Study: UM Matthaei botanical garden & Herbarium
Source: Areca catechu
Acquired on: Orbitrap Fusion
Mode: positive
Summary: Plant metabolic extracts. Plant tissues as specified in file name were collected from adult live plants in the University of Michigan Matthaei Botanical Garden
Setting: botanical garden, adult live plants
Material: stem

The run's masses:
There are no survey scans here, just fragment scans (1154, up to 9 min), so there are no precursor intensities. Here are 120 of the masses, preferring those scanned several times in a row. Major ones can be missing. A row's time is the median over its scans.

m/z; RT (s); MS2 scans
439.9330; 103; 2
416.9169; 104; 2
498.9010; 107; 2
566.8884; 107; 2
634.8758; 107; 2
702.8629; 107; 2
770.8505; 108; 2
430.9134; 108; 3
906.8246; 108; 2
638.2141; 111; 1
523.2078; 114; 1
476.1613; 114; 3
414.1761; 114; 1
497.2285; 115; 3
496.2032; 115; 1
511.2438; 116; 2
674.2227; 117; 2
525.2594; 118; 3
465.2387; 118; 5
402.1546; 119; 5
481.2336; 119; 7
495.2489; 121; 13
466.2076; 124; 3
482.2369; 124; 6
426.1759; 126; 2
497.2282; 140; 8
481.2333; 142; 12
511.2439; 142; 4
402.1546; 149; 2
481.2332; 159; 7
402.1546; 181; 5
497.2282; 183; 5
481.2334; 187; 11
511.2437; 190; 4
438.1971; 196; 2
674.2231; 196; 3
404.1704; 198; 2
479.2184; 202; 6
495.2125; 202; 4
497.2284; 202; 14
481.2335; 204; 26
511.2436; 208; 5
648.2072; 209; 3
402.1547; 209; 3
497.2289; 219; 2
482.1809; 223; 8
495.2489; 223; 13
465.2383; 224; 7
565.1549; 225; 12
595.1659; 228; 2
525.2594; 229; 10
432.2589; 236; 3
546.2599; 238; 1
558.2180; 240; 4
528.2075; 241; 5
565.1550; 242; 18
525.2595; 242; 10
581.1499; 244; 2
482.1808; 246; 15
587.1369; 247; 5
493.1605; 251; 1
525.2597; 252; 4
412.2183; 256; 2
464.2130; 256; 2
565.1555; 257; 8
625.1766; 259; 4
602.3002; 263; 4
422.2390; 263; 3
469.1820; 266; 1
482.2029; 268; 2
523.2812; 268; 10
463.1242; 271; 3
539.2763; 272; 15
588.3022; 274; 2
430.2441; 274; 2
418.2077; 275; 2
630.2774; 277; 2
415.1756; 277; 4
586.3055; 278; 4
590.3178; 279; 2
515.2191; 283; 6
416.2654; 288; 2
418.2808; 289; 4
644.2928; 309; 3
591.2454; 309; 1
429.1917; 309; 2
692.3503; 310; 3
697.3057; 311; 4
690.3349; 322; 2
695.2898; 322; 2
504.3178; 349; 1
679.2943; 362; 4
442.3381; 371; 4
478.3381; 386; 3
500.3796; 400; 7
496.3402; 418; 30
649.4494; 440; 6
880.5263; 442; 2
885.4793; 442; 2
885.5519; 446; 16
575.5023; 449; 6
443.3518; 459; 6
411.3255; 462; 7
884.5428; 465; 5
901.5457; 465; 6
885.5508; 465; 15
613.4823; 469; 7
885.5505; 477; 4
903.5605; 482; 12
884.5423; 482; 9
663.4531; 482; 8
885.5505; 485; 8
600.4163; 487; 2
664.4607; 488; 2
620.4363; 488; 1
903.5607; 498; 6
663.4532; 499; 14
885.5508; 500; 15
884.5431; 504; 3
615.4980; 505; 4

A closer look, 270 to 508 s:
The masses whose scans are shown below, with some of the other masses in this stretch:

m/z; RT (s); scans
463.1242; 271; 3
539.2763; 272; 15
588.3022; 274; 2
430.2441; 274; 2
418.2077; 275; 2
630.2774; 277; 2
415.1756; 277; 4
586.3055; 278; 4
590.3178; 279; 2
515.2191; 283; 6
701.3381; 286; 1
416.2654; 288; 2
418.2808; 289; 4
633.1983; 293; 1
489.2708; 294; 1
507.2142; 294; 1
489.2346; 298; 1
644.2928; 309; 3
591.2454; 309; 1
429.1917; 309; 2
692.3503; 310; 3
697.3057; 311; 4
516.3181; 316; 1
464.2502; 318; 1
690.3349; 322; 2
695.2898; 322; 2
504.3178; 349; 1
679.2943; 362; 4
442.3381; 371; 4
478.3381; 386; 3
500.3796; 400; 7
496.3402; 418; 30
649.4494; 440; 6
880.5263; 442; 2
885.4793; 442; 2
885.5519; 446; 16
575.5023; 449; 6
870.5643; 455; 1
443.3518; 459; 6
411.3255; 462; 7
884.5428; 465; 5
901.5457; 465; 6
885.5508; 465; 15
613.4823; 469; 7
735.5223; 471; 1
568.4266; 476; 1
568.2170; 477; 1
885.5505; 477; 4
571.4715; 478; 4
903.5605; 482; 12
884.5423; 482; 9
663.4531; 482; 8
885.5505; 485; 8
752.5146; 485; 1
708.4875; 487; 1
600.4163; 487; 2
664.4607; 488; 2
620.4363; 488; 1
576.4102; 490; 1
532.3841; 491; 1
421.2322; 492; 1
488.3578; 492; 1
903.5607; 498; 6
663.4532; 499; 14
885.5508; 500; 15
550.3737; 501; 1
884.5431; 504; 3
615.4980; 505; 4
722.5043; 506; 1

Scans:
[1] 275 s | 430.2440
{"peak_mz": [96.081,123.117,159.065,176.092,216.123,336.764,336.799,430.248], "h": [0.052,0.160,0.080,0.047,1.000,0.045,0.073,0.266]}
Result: Likely COC(=O)CCC(=O)OCCN1C(C)(C)CC(OC(=O)CCC(=O)OC)CC1(C)C (C21H35NO8, [M+H]+).
Ranked candidates for C21H35NO8 [M+H]+: COC(=O)CCC(=O)OCCN1C(C)(C)CC(OC(=O)CCC(=O)OC)CC1(C)C (75%) | something else (25%)
Fragment ions: 96.081 C6H10N+ | 123.117 C9H15+ | 159.065 C7H11O4+ (piece *CCOC(=O)CCC(=O)OC) | 176.092 C7H14NO4+ | 216.123 C10H18NO4+ | 430.248 precursor

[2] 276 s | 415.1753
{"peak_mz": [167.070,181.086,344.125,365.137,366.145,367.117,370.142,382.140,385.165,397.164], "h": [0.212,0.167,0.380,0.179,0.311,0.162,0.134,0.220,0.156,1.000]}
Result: Ion formula C23H27O7+; adduct and structure open.
Fragment ions: 167.070 C9H11O3+ | 181.086 C10H13O3+ | 344.125 C19H20O6+• | 366.145 C22H22O5+• | 367.117 C21H19O6+ | 370.142 C21H22O6+• | 382.140 C22H22O6+• | 385.165 C22H25O6+ loss of CH2O | 397.164 C23H25O6+ loss of H2O

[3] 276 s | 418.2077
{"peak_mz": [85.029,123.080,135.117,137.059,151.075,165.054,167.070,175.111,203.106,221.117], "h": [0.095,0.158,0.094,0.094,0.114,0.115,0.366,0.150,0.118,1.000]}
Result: C19H32NO9+; most likely C19H28O9 as [M+NH4]+. No structure assigned.
Fragment ions: 85.029 C4H5O2+ | 123.080 C8H11O+ | 135.117 C10H15+ | 137.059 C8H9O2+ | 151.075 C9H11O2+ | 165.054 C9H9O3+ | 167.070 C9H11O3+ | 175.111 C12H15O+ | 203.106 C13H15O2+ | 221.117 C13H17O3+ loss of C6H15NO6

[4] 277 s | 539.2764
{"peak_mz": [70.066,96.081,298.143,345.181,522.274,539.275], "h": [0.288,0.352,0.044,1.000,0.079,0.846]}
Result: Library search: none. Candidate ion formulas, none certain: C30H39N2O7+ 0.27. Fragments with one fitting formula: 96.081 C6H10N+, 70.066 C4H8N+.

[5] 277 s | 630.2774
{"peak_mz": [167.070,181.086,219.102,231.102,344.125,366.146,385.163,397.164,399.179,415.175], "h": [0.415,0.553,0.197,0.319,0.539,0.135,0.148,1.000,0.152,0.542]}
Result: C29H44NO14+; most likely C29H40O14 as [M+NH4]+. No structure assigned. Likely class: Lignan glycosides.
Fragment ions: 167.070 C9H11O3+ | 181.086 C10H13O3+ | 219.102 C13H15O3+ | 231.102 C14H15O3+ | 344.125 C19H20O6+•

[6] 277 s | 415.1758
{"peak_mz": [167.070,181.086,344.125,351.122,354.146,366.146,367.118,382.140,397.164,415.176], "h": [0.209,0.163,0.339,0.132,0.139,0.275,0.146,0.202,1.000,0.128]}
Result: Ion formula C23H27O7+; adduct and structure open.
Fragment ions: 167.070 C9H11O3+ | 181.086 C10H13O3+ | 344.125 C19H20O6+• | 351.122 C21H19O5+ | 354.146 C21H22O5+• | 366.146 C22H22O5+• | 367.118 C21H19O6+ | 382.140 C22H22O6+• | 397.164 C23H25O6+ loss of H2O | 415.176 precursor

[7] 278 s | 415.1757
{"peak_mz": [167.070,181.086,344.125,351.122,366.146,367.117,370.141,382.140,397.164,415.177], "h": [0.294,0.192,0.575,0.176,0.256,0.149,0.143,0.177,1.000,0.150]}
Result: Ion formula C23H27O7+; adduct and structure open.
Fragment ions: 167.070 C9H11O3+ | 181.086 C10H13O3+ | 344.125 C19H20O6+• | 351.122 C21H19O5+ | 366.146 C22H22O5+• | 367.117 C21H19O6+ | 370.141 C21H22O6+• | 382.140 C22H22O6+• | 397.164 C23H25O6+ loss of H2O | 415.177 precursor

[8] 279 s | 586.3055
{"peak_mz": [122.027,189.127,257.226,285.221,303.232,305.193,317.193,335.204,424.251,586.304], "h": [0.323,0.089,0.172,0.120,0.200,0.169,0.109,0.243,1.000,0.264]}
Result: Ion formula probably C25H48NO14+. This scan alone may not settle the call.

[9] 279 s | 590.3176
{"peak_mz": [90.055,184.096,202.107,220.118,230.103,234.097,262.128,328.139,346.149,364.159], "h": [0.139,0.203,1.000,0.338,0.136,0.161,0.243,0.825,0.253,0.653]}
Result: The ion is best explained as C28H48NO12+.
Fragment ions: 90.055 C3H8NO2+ | 184.096 C9H14NO3+ | 202.107 C9H16NO4+ | 220.118 C9H18NO5+ | 230.103 C10H16NO5+ | 234.097 C9H16NO6+ | 262.128 C11H20NO6+ | 328.139 C15H22NO7+ | 346.149 C15H24NO8+ | 364.159 C15H26NO9+

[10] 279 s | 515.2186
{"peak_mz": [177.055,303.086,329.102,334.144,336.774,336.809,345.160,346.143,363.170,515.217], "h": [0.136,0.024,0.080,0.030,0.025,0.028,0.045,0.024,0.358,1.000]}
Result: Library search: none. Candidate ion formulas, none certain: C30H31N2O6+ 0.52. The first would be C30H30N2O6 as [M+H]+. Assuming C30H31N2O6+: assigned product ions: 363.170 C22H23N2O3+, 346.143 C22H20NO3+, 345.160 C22H21N2O2+, 334.144 C21H20NO3+, 329.102 C18H17O6+, 303.086 C16H15O6+, 177.055 C10H9O3+.

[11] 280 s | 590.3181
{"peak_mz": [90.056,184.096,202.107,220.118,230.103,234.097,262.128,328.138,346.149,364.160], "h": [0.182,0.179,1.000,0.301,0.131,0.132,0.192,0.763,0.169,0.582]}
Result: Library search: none. Candidate ion formulas, none certain: C28H48NO12+ 0.48. Fragments with one fitting formula: 90.056 C3H8NO2+.

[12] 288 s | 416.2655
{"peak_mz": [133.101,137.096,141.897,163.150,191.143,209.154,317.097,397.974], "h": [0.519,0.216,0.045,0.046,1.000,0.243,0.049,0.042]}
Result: C21H38NO7+; most likely C21H34O7 as [M+NH4]+. No structure assigned.
Fragment ions: 133.101 C10H13+ | 137.096 C9H13O+ | 191.143 C13H19O+ | 209.154 C13H21O2+

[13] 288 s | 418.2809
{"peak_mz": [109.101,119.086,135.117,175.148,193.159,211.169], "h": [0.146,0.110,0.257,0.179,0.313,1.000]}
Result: C21H40NO7+; most likely C21H36O7 as [M+NH4]+. No structure assigned.
Fragment ions: 109.101 C8H13+ | 119.086 C9H11+ | 135.117 C10H15+ | 175.148 C13H19+ | 193.159 C13H21O+ | 211.169 C13H23O2+

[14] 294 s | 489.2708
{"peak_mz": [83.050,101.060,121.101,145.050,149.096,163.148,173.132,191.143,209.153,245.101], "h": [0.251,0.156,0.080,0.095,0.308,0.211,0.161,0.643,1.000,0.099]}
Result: Ion formula probably C24H41O10+. This scan alone may not settle the call.
Fragment ions: 83.050 C5H7O+ | 101.060 C5H9O2+ | 121.101 C9H13+ | 145.050 C6H9O4+ | 149.096 C10H13O+ | 163.148 C12H19+ | 173.132 C13H17+ | 191.143 C13H19O+ | 209.153 C13H21O2+ | 245.101 C11H17O6+

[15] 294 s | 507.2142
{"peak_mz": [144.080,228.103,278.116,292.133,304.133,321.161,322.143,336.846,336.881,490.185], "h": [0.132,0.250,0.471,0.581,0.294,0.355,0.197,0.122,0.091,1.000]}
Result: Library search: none. Candidate ion formulas, none certain: C23H36N2NaO7S+ 0.20; C25H32FN2O8+ 0.15. Fragments with one fitting formula: 144.080 C10H10N+.

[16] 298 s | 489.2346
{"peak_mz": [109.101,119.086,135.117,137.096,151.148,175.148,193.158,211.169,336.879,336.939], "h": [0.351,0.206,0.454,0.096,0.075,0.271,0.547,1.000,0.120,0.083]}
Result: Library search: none. Candidate ion formulas, none certain: C23H37O11+ 0.23. Fragments with one fitting formula: 151.148 C11H19+, 135.117 C10H15+, 119.086 C9H11+, 109.101 C8H13+.

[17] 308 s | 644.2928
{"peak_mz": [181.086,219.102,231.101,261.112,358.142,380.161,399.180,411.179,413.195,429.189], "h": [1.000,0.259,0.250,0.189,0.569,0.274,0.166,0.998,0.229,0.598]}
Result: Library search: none. Candidate ion formulas, none certain: C34H43N3NaO8+ 0.20.

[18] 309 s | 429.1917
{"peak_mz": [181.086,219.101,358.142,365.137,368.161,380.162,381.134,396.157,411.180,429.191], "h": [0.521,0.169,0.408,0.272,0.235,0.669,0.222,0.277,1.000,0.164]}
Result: Ion formula C24H29O7+; adduct and structure open.
Fragment ions: 181.086 C10H13O3+ | 219.101 C13H15O3+ | 358.142 C20H22O6+• | 368.161 C22H24O5+• | 380.162 C23H24O5+• | 381.134 C22H21O6+ | 396.157 C23H24O6+• | 411.180 C24H27O6+ loss of H2O | 429.191 precursor

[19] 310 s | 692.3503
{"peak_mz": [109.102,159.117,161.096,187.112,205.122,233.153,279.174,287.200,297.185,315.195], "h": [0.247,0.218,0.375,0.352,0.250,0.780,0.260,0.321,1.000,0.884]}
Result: Ion formula probably C32H54NO15+.
Fragment ions: 109.102 C8H13+ | 159.117 C12H15+ | 161.096 C11H13O+ | 187.112 C13H15O+ | 205.122 C13H17O2+ | 233.153 C15H21O2+ | 279.174 C20H23O+ | 287.200 C19H27O2+ | 297.185 C20H25O2+ | 315.195 C20H27O3+

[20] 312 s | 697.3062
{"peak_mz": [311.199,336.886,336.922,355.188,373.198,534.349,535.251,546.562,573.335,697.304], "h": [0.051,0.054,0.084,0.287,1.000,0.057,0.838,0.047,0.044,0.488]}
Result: C32H50NaO15+; most likely C32H50O15 as [M+Na]+. No structure assigned.
Fragment ions: 311.199 C19H28NaO2+ | 355.188 C20H28NaO4+ | 373.198 C20H30NaO5+ | 535.251 C26H40NaO10+ loss of C6H10O5 | 697.304 precursor

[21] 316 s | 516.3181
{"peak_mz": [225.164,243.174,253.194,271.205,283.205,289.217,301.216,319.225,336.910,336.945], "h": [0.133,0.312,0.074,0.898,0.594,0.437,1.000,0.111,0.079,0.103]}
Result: Ion formula probably C26H46NO9+.
Fragment ions: 225.164 C17H21+ | 243.174 C17H23O+ | 253.194 C19H25+ | 271.205 C19H27O+ | 283.205 C20H27O+ | 289.217 C19H29O2+

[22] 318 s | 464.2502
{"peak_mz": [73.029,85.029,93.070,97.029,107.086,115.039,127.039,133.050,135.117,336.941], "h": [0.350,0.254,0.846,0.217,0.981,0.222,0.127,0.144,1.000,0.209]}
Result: Tentatively CC1(C)C2CC=C(COC3OC(COC4OCC(O)C(O)C4O)C(O)C(O)C3O)C1C2 or a related isomer (C21H34O10, [M+NH4]+). Likely class: Prenol lipids.
Fragment ions: 73.029 C3H5O2+ | 85.029 C4H5O2+ | 93.070 C7H9+ | 97.029 C5H5O2+ | 107.086 C8H11+ | 115.039 C5H7O3+ | 127.039 C6H7O3+ | 133.050 C5H9O4+ | 135.117 C10H15+

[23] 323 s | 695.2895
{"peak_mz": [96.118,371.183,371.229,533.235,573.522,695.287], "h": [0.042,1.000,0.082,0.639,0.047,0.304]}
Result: Ion formula probably C32H48NaO15+.
Fragment ions: 371.183 C20H28NaO5+ | 371.229 C16H35O9+ | 533.235 C26H38NaO10+ loss of C6H10O5 | 695.287 precursor

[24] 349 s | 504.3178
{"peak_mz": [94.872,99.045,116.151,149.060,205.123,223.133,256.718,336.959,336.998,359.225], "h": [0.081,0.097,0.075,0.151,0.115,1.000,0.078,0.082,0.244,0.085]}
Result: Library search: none. Candidate ion formulas, none certain: C25H46NO9+ 0.19; C26H50NO4S2+ 0.18. Fragments with one fitting formula: 99.045 C5H7O2+.

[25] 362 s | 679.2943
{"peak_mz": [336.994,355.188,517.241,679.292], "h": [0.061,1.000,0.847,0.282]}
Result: Ion formula C32H48NaO14+; adduct and structure open. Likely class: Prenol lipids.
Fragment ions: 355.188 C20H28NaO4+ | 517.241 C26H38NaO9+ loss of C6H10O5 | 679.292 precursor

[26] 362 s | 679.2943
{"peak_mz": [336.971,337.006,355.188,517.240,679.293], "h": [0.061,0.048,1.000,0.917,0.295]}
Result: C32H48NaO14+; most likely C32H48O14 as [M+Na]+. No structure assigned.
Ranked candidates for C32H48O14 [M+Na]+: CC(C)c1cc2c(c(OC3OC(CO)C(O)C(O)C3O)c1OC1OC(CO)C(O)C(O)C1O)C1(C)CCC(O)C(C)(C)C1CC2=O (in silico) (14%) | CC(C)c1cc2c(c(O)c1OC1OC(CO)C(O)C(O)C1O)C1(C)CCCC(C)(C(=O)OC3OC(CO)C(O)C(O)C3O)C1CC2 (11%) | CC(C)c1cc2c(c(OC3OC(CO)C(O)C(O)C3O)c1OC1OC(CO)C(O)C(O)C1O)C1(C)CCC(O)C(C)(C)C1C(=O)C2 (in silico) (3%) | something else (72%)
Fragment ions: 355.188 C20H28NaO4+ | 517.240 C26H38NaO9+ loss of C6H10O5 | 679.293 precursor

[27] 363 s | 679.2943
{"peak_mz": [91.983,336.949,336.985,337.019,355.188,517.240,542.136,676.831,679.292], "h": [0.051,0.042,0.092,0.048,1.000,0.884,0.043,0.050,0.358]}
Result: Ion formula C32H48NaO14+; adduct and structure open. Likely class: Prenol lipids.
Ranked candidates for C32H48O14 [M+Na]+: CC(C)c1cc2c(c(O)c1OC1OC(CO)C(O)C(O)C1O)C1(C)CCCC(C)(C(=O)OC3OC(CO)C(O)C(O)C3O)C1CC2 (16%) | CC(C)c1cc2c(c(OC3OC(CO)C(O)C(O)C3O)c1OC1OC(CO)C(O)C(O)C1O)C1(C)CCC(O)C(C)(C)C1C(=O)C2 (in silico) (3%) | something else (81%)
Fragment ions: 337.019 C14H9O10+ | 355.188 C20H28NaO4+ | 517.240 C26H38NaO9+ loss of C6H10O5 | 679.292 precursor

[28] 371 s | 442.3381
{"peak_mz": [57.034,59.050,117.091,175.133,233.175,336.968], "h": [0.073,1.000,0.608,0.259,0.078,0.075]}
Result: Likely PPG (7), CC(O)COC(C)COC(C)COC(C)COC(C)COC(C)COC(C)CO (C21H44O8, [M+NH4]+). Likely class: Organooxygen compounds.
Ranked candidates for C21H44O8 [M+NH4]+: PPG (7), CC(O)COC(C)COC(C)COC(C)COC(C)COC(C)COC(C)CO (85%) | CC(O)COCC(C)OCC(C)OCC(C)OCC(C)OCC(C)OCC(C)O (3%) | something else (12%)
Fragment ions: 57.034 C3H5O+ | 59.050 C3H7O+ | 117.091 C6H13O2+ | 175.133 C9H19O3+ | 233.175 C12H25O4+

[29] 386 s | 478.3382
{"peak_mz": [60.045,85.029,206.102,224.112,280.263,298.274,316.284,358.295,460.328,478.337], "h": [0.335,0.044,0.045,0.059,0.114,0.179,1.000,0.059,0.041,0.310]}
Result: A weak lead: HexCer 18:0;O2, C24H47NO8, [M+H]+.
Fragment ions: 60.045 C2H6NO+ | 85.029 C4H5O2+ | 206.102 C8H16NO5+ | 224.112 C8H18NO6+ | 280.263 C18H34NO+ loss of C6H14O7 | 298.274 C18H36NO2+ loss of C6H12O6 | 316.284 C18H38NO3+ loss of C6H10O5 | 358.295 C20H40NO4+ loss of C4H8O4 | 460.328 C24H46NO7+ loss of H2O | 478.337 precursor

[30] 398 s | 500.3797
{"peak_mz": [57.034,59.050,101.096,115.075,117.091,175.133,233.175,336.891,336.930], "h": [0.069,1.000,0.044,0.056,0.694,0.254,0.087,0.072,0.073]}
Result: Likely PPG (8), CC(O)COC(C)COC(C)COC(C)COC(C)COC(C)COC(C)COC(C)CO (C24H50O9, [M+NH4]+). Likely class: Organooxygen compounds.
Ranked candidates for C24H50O9 [M+NH4]+: PPG (8), CC(O)COC(C)COC(C)COC(C)COC(C)COC(C)COC(C)COC(C)CO (72%) | CC(O)COC(C)COC(C)COC(C)COCC(C)OCC(C)OCC(C)OCC(C)O (6%) | something else (22%)
Fragment ions: 57.034 C3H5O+ | 59.050 C3H7O+ | 101.096 C6H13O+ | 115.075 C6H11O2+ | 117.091 C6H13O2+ | 175.133 C9H19O3+ | 233.175 C12H25O4+

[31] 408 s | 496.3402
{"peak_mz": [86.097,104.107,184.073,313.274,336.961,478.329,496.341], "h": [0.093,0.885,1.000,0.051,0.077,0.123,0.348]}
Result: Lipid: LPC 16:0 (C24H50NO7P, [M+H]+). Branching and the place of the chain on the backbone are not determined.
Fragment ions: 86.097 C5H12N+ | 104.107 C5H14NO+ | 184.073 C5H15NO4P+ | 313.274 C19H37O3+ loss of C5H14NO4P | 478.329 C24H49NO6P+ loss of H2O | 496.341 precursor

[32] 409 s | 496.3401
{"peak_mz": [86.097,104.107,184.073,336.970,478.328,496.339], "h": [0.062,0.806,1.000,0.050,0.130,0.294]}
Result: Fragments are those of a lysophosphatidylcholine. Mass fits LPC 16:0, C24H50NO7P, as [M+H]+.
Fragment ions: 86.097 C5H12N+ | 104.107 C5H14NO+ | 184.073 C5H15NO4P+ | 478.328 C24H49NO6P+ loss of H2O | 496.339 precursor

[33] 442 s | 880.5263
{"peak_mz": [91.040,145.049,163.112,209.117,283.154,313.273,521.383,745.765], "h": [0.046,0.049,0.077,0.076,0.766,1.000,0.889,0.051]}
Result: C43H78NO17+; most likely C43H74O17 as [M+NH4]+. No structure assigned.
Fragment ions: 91.040 C3H7O3+ | 145.049 C6H9O4+ | 163.112 C11H15O+ | 209.117 C12H17O3+ | 283.154 C15H23O5+ | 313.273 C19H37O3+ | 521.383 C31H53O6+

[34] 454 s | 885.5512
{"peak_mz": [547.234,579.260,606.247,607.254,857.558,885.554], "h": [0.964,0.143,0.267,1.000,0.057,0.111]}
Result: Tentatively Pheophytin-b, C=Cc1c(C)c2cc3nc(c4c5[nH]c(cc6nc(cc1[nH]2)C(C=O)=C6CC)c(C)c5C(=O)C4C(=O)OC)C(CCC(=O)OCC=C(C)CCCC(C)CCCC(C)CCCC(C)C)C3C or a related isomer (C55H72N4O6, [M+H]+). Likely class: Tetrapyrroles and derivatives.
Fragment ions: 547.234 C33H31N4O4+ | 579.260 C34H35N4O5+ | 606.247 C35H34N4O6+• | 607.254 C35H35N4O6+ | 857.558 C54H73N4O5+ loss of CO | 885.554 precursor

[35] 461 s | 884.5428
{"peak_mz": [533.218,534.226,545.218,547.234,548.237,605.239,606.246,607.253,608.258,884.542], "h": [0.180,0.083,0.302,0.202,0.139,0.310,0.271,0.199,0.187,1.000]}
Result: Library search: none. No confident formula.

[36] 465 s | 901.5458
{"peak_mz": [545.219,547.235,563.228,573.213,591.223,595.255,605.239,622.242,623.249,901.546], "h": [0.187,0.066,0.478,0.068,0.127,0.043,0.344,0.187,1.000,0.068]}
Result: Tentatively C=CC1=C(C)C2=NC1=CC1=NC(=C(CC)C1=CO)C=c1[nH]c3c(c1C)C(=O)C(O)(C(=O)OC)C=3C1=NC(=C2)C(C)C1CCC(=O)OCC=C(C)CCCC(C)CCCC(C)CCCC(C)C or a related isomer (C55H72N4O7, [M+H]+).
Fragment ions: 545.219 C33H29N4O4+ | 547.235 C33H31N4O4+ | 563.228 C33H31N4O5+ | 573.213 C34H29N4O5+ | 591.223 C34H31N4O6+ | 595.255 C34H35N4O6+ | 605.239 C35H33N4O6+ | 622.242 C35H34N4O7+• | 623.249 C35H35N4O7+ | 901.546 precursor

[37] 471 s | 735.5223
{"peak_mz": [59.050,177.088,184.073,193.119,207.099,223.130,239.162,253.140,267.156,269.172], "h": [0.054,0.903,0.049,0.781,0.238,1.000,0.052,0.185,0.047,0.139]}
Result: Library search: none. Candidate ion formulas, none certain: C37H76NaO12+ 0.59. The first would be C37H76O12 as [M+Na]+. Assuming C37H76NaO12+: fragment formulas: 269.172 C13H26NaO4+, 239.162 C12H24NaO3+, 59.050 C3H7O+.

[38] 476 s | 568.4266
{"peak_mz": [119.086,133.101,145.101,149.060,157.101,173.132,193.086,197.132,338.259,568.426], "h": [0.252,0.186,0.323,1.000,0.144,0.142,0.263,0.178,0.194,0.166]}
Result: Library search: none. No confident formula. Fragments with one fitting formula: 157.101 C12H13+, 145.101 C11H13+, 133.101 C10H13+, 119.086 C9H11+.

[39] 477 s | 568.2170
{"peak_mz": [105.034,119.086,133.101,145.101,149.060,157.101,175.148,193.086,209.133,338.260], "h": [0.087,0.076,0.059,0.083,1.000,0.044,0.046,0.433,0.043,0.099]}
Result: C30H34NO10+; most likely C30H30O10 as [M+NH4]+. No structure assigned.
Ranked candidates for C30H30O10 [M+NH4]+: O=C(OCCOCCOC(=O)c1ccccc1C(=O)OCCOCCOC(=O)c1ccccc1)c1ccccc1 (in silico) (15%) | something else (85%)
Fragment ions: 105.034 C7H5O+ | 119.086 C9H11+ | 133.101 C10H13+ | 145.101 C11H13+ | 149.060 C9H9O2+ | 157.101 C12H13+ | 175.148 C13H19+ | 193.086 C11H13O3+ | 209.133 C16H17+

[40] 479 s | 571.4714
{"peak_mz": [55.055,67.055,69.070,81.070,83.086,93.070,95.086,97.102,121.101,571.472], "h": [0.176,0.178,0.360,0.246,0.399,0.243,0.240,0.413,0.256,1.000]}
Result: Ion formula probably C37H63O4+.
Fragment ions: 55.055 C4H7+ | 67.055 C5H7+ | 69.070 C5H9+ | 81.070 C6H9+ | 83.086 C6H11+ | 93.070 C7H9+ | 95.086 C7H11+ | 97.102 C7H13+ | 121.101 C9H13+ | 571.472 precursor

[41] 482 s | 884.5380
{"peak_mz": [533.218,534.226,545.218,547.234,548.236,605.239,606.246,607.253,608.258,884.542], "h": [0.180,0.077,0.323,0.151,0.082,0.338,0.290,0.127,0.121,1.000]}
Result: Ion formula probably C55H71N4O6+. The selected precursor is its M+1 isotope peak.

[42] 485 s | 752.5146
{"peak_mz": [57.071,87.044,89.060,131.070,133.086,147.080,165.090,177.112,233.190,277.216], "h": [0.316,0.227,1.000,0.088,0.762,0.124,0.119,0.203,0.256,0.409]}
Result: Likely CC(C)(C)CC(C)(C)c1ccc(OCCOCCOCCOCCOCCOCCOCCOCCOCCOCCOCCOCCO)cc1 (C38H70O13, [M+NH4]+).
Ranked candidates for C38H70O13 [M+NH4]+: CC(C)(C)CC(C)(C)c1ccc(OCCOCCOCCOCCOCCOCCOCCOCCOCCOCCOCCOCCO)cc1 (74%) | CCCCCCCCc1ccc(OCCOCCOCCOCCOCCOCCOCCOCCOCCOCCOCCOCCO)cc1 (4%) | something else (22%)
Fragment ions: 57.071 C4H9+ (piece *C(C)(C)C) | 87.044 C4H7O2+ | 89.060 C4H9O2+ (piece *CCOCCO) | 131.070 C6H11O3+ | 133.086 C6H13O3+ (piece *CCOCCOCCO) | 147.080 C10H11O+ | 165.090 C10H13O2+ | 177.112 C8H17O4+ (piece *CCOCCOCCOCCO) | 233.190 C16H25O+ (piece *CCOc1ccc(C(C)(C)CC(C)(C)C)cc1) | 277.216 C18H29O2+ (piece *CCOCCOc1ccc(C(C)(C)CC(C)(C)C)cc1)

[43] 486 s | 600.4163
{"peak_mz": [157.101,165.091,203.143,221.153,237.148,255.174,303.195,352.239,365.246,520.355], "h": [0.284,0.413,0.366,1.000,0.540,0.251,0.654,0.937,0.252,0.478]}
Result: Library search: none. No confident formula. Fragments with one fitting formula: 157.101 C12H13+.

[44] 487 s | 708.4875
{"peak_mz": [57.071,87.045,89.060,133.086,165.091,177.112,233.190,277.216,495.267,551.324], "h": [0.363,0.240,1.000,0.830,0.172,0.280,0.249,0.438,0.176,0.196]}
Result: Likely Octoxynol-11, CC(C)(C)CC(C)(C)c1ccc(OCCOCCOCCOCCOCCOCCOCCOCCOCCOCCOCCO)cc1 (C36H66O12, [M+NH4]+). Likely class: Benzene and substituted derivatives.
Ranked candidates for C36H66O12 [M+NH4]+: Octoxynol-11, CC(C)(C)CC(C)(C)c1ccc(OCCOCCOCCOCCOCCOCCOCCOCCOCCOCCOCCO)cc1 (73%) | CCCCCCCCc1ccc(OCCOCCOCCOCCOCCOCCOCCOCCOCCOCCOCCO)cc1 (3%) | something else (24%)
Fragment ions: 57.071 C4H9+ (piece *C(C)(C)C) | 87.045 C4H7O2+ | 89.060 C4H9O2+ (piece *CCOCCO) | 133.086 C6H13O3+ (piece *CCOCCOCCO) | 165.091 C10H13O2+ | 177.112 C8H17O4+ (piece *CCOCCOCCOCCO) | 233.190 C16H25O+ (piece *CCOc1ccc(C(C)(C)CC(C)(C)C)cc1) | 277.216 C18H29O2+ (piece *CCOCCOc1ccc(C(C)(C)CC(C)(C)C)cc1)

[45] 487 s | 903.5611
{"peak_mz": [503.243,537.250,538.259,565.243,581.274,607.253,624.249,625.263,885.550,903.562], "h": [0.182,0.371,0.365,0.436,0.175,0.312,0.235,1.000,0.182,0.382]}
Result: Ion formula probably C55H75N4O7+. Likely class: Tetrapyrroles and derivatives.
Fragment ions: 537.250 C32H33N4O4+ | 538.259 C34H36NO5+ | 565.243 C33H33N4O5+ | 581.274 C34H37N4O5+ | 607.253 C35H35N4O6+ | 885.550 C55H73N4O6+ loss of H2O | 903.562 precursor

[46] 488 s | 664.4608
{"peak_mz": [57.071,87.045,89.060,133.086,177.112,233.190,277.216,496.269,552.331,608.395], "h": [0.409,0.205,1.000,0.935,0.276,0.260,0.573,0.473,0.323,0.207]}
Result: [M+NH4]+ of C34H62O11; best candidate, uncertain: Oxtoxynol-10, CC(C)(C)CC(C)(C)c1ccc(OCCOCCOCCOCCOCCOCCOCCOCCOCCOCCO)cc1.
Ranked candidates for C34H62O11 [M+NH4]+: Oxtoxynol-10, CC(C)(C)CC(C)(C)c1ccc(OCCOCCOCCOCCOCCOCCOCCOCCOCCOCCO)cc1 (52%) | CCCCCCCCc1ccccc1OCCOCCOCCOCCOCCOCCOCCOCCOCCOCCO (3%) | CCCCCC(C)(C)c1ccc(OCCOCCOCCOCCOCCOCCOCCOCCOCCOCCO)cc1 (3%) | something else (42%)
Fragment ions: 57.071 C4H9+ | 87.045 C4H7O2+ | 89.060 C4H9O2+ | 133.086 C6H13O3+ | 177.112 C8H17O4+ | 233.190 C16H25O+ | 277.216 C18H29O2+

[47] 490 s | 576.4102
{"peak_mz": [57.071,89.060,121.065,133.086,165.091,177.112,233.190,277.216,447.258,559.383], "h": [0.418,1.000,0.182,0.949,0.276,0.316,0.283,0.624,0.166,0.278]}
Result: [M+NH4]+ of C30H54O9; best candidate, uncertain: Anapoe-X-114, CC(C)(C)CC(C)(C)c1ccc(OCCOCCOCCOCCOCCOCCOCCOCCO)cc1.
Ranked candidates for C30H54O9 [M+NH4]+: Anapoe-X-114, CC(C)(C)CC(C)(C)c1ccc(OCCOCCOCCOCCOCCOCCOCCOCCO)cc1 (54%) | CCCCCCCCc1ccc(OCCOCCOCCOCCOCCOCCOCCOCCO)cc1 (11%) | something else (35%)
Fragment ions: 57.071 C4H9+ | 89.060 C4H9O2+ | 121.065 C8H9O+ | 133.086 C6H13O3+ | 165.091 C10H13O2+ | 177.112 C8H17O4+ | 233.190 C16H25O+ | 277.216 C18H29O2+ | 447.258 C22H39O9+ loss of C8H19N | 559.383 C30H55O9+ loss of NH3

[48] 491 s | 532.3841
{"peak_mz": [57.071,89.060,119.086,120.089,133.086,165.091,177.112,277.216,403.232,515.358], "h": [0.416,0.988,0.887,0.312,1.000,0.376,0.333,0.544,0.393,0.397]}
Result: Likely CC(C)(C)CC(C)(C)c1ccc(OCCOCCOCCOCCOCCOCCOCCO)cc1 (C28H50O8, [M+NH4]+). Likely class: Benzene and substituted derivatives.
Ranked candidates for C28H50O8 [M+NH4]+: CC(C)(C)CC(C)(C)c1ccc(OCCOCCOCCOCCOCCOCCOCCO)cc1 (78%) | something else (22%)
Fragment ions: 57.071 C4H9+ (piece *C(C)(C)C) | 119.086 C9H11+ | 165.091 C10H13O2+ | 277.216 C18H29O2+ (piece *CCOCCOc1ccc(C(C)(C)CC(C)(C)C)cc1) | 403.232 C20H35O8+ (piece *c1ccc(OCCOCCOCCOCCOCCOCCOCCO)cc1) | 515.358 C28H51O8+ loss of NH3

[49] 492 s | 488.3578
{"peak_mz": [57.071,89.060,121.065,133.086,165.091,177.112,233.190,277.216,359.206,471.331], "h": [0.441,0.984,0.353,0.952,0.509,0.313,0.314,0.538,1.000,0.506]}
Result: Likely CC(C)(C)CC(C)(C)c1ccc(OCCOCCOCCOCCOCCOCCO)cc1 (C26H46O7, [M+NH4]+). Likely class: Benzene and substituted derivatives.
Ranked candidates for C26H46O7 [M+NH4]+: CC(C)(C)CC(C)(C)c1ccc(OCCOCCOCCOCCOCCOCCO)cc1 (78%) | something else (22%)
Fragment ions: 57.071 C4H9+ (piece *C(C)(C)C) | 121.065 C8H9O+ | 165.091 C10H13O2+ | 233.190 C16H25O+ (piece *CCOc1ccc(C(C)(C)CC(C)(C)C)cc1) | 359.206 C18H31O7+ (piece *c1ccc(OCCOCCOCCOCCOCCOCCO)cc1) | 471.331 C26H47O7+ loss of NH3

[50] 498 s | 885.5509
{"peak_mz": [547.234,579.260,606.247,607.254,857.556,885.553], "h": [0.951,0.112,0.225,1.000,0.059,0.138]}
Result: Tentatively Pheophytin-b, C=Cc1c(C)c2cc3nc(c4c5[nH]c(cc6nc(cc1[nH]2)C(C=O)=C6CC)c(C)c5C(=O)C4C(=O)OC)C(CCC(=O)OCC=C(C)CCCC(C)CCCC(C)CCCC(C)C)C3C or a related isomer (C55H72N4O6, [M+H]+). Likely class: Tetrapyrroles and derivatives.
Fragment ions: 547.234 C33H31N4O4+ | 579.260 C34H35N4O5+ | 606.247 C35H34N4O6+• | 607.254 C35H35N4O6+ | 857.556 C54H73N4O5+ loss of CO | 885.553 precursor

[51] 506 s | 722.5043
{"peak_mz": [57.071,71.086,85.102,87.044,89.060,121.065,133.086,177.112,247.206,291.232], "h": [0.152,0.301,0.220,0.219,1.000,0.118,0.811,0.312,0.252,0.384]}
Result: Tentatively CCCCCCCCCc1ccc(OCCOCCOCCOCCOCCOCCOCCOCCOCCOCCOCCO)cc1 or a related isomer (C37H68O12, [M+NH4]+). Likely class: Phenol ethers.
Ranked candidates for C37H68O12 [M+NH4]+: CCCCCCCCCc1ccc(OCCOCCOCCOCCOCCOCCOCCOCCOCCOCCOCCO)cc1 (37%) | CCCCCCC(C)(C)c1ccc(OCCOCCOCCOCCOCCOCCOCCOCCOCCOCCOCCO)cc1 (11%) | CCC(C)CCC(CC)c1ccc(OCCOCCOCCOCCOCCOCCOCCOCCOCCOCCOCCO)cc1 (6%) | something else (46%)
Fragment ions: 57.071 C4H9+ | 71.086 C5H11+ | 85.102 C6H13+ | 87.044 C4H7O2+ | 89.060 C4H9O2+ | 121.065 C8H9O+ | 133.086 C6H13O3+ | 177.112 C8H17O4+ | 247.206 C17H27O+ | 291.232 C19H31O2+

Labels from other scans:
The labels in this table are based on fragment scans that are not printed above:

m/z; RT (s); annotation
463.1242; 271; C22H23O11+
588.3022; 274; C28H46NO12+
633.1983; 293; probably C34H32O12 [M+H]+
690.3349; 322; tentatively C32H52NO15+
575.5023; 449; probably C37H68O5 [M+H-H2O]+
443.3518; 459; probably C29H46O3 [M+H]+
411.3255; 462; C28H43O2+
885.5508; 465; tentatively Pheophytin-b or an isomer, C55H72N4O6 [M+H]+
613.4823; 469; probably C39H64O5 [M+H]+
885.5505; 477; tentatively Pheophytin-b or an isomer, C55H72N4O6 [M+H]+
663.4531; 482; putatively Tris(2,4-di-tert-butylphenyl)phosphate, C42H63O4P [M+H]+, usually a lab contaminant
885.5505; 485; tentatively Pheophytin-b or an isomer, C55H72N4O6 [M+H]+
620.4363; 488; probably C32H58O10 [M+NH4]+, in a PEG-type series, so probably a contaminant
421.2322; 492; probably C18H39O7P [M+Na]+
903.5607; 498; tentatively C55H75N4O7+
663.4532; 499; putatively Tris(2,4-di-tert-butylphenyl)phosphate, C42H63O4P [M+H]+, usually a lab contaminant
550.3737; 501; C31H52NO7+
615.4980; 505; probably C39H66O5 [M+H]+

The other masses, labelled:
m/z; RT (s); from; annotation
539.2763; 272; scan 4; unlabelled
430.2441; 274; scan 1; likely COC(=O)CCC(=O)OCCN1C(C)(C)CC(OC(=O)CCC(=O)OC)CC1(C)C, C21H35NO8 [M+H]+, usually a lab contaminant
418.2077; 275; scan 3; probably C19H28O9 [M+NH4]+
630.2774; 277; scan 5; probably C29H40O14 [M+NH4]+
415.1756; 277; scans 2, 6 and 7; C23H27O7+
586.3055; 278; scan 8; tentatively C25H48NO14+
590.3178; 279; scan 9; C28H48NO12+
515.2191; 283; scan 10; unlabelled
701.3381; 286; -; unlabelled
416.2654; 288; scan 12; probably C21H34O7 [M+NH4]+
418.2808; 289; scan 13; probably C21H36O7 [M+NH4]+
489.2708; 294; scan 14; tentatively C24H41O10+
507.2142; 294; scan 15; unlabelled
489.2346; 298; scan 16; unlabelled
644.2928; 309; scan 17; unlabelled
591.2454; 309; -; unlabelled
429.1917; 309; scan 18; C24H29O7+
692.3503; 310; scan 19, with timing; probably [M+NH4]+ of the molecule that gives 697.3057 (C32H50O15)
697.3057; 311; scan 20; probably C32H50O15 [M+Na]+
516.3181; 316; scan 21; tentatively C26H46NO9+
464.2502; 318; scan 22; tentatively CC1(C)C2CC=C(COC3OC(COC4OCC(O)C(O)C4O)C(O)C(O)C3O)C1C2 or an isomer, C21H34O10 [M+NH4]+
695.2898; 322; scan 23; tentatively C32H48NaO15+
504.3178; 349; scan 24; unlabelled
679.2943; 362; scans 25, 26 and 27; probably C32H48O14 [M+Na]+
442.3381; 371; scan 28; likely PPG (7), C21H44O8 [M+NH4]+, usually a lab contaminant
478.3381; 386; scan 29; tentatively HexCer 18:0;O2, C24H47NO8 [M+H]+
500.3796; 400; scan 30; likely PPG (8), C24H50O9 [M+NH4]+, usually a lab contaminant
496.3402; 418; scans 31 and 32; LPC 16:0, C24H50NO7P [M+H]+
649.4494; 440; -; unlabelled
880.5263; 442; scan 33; probably C43H74O17 [M+NH4]+
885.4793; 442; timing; probably [M+Na]+ of the molecule that gives 880.5263 (C43H74O17)
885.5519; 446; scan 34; tentatively Pheophytin-b or an isomer, C55H72N4O6 [M+H]+
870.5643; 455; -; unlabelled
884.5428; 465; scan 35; unlabelled
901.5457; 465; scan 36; tentatively C=CC1=C(C)C2=NC1=CC1=NC(=C(CC)C1=CO)C=c1[nH]c3c(c1C)C(=O)C(O)(C(=O)OC)C=3C1=NC(=C2)C(C)C1CCC(=O)OCC=C(C)CCCC(C)CCCC(C)CCCC(C)C or an isomer, C55H72N4O7 [M+H]+
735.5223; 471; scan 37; unlabelled
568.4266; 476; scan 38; unlabelled
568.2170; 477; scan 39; probably C30H30O10 [M+NH4]+
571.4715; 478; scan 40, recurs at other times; tentatively C37H63O4+ (perhaps background, or a peak's tail)
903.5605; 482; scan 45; tentatively C55H75N4O7+
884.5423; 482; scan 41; perhaps an isotope peak of C55H71N4O6+
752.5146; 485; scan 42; likely CC(C)(C)CC(C)(C)c1ccc(OCCOCCOCCOCCOCCOCCOCCOCCOCCOCCOCCOCCO)cc1, C38H70O13 [M+NH4]+, usually a lab contaminant
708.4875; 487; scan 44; likely Octoxynol-11, C36H66O12 [M+NH4]+, usually a lab contaminant
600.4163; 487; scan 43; unlabelled
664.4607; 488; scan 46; tentatively Oxtoxynol-10, C34H62O11 [M+NH4]+, usually a lab contaminant
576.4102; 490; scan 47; tentatively Anapoe-X-114, C30H54O9 [M+NH4]+, usually a lab contaminant
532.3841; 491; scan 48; likely CC(C)(C)CC(C)(C)c1ccc(OCCOCCOCCOCCOCCOCCOCCO)cc1, C28H50O8 [M+NH4]+, usually a lab contaminant
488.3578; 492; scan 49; likely CC(C)(C)CC(C)(C)c1ccc(OCCOCCOCCOCCOCCOCCO)cc1, C26H46O7 [M+NH4]+, usually a lab contaminant
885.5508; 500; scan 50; tentatively Pheophytin-b or an isomer, C55H72N4O6 [M+H]+
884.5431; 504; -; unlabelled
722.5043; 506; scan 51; tentatively CCCCCCCCCc1ccc(OCCOCCOCCOCCOCCOCCOCCOCCOCCOCCOCCO)cc1 or an isomer, C37H68O12 [M+NH4]+, usually a lab contaminant

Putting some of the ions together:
- At 311 s, 2 masses probably come from one molecule, C32H50O15: 697.3057 [M+Na]+ and 692.3503 [M+NH4]+.
- At 442 s, 2 masses probably come from one molecule, C43H74O17: 880.5263 [M+NH4]+ and 885.4793 [M+Na]+.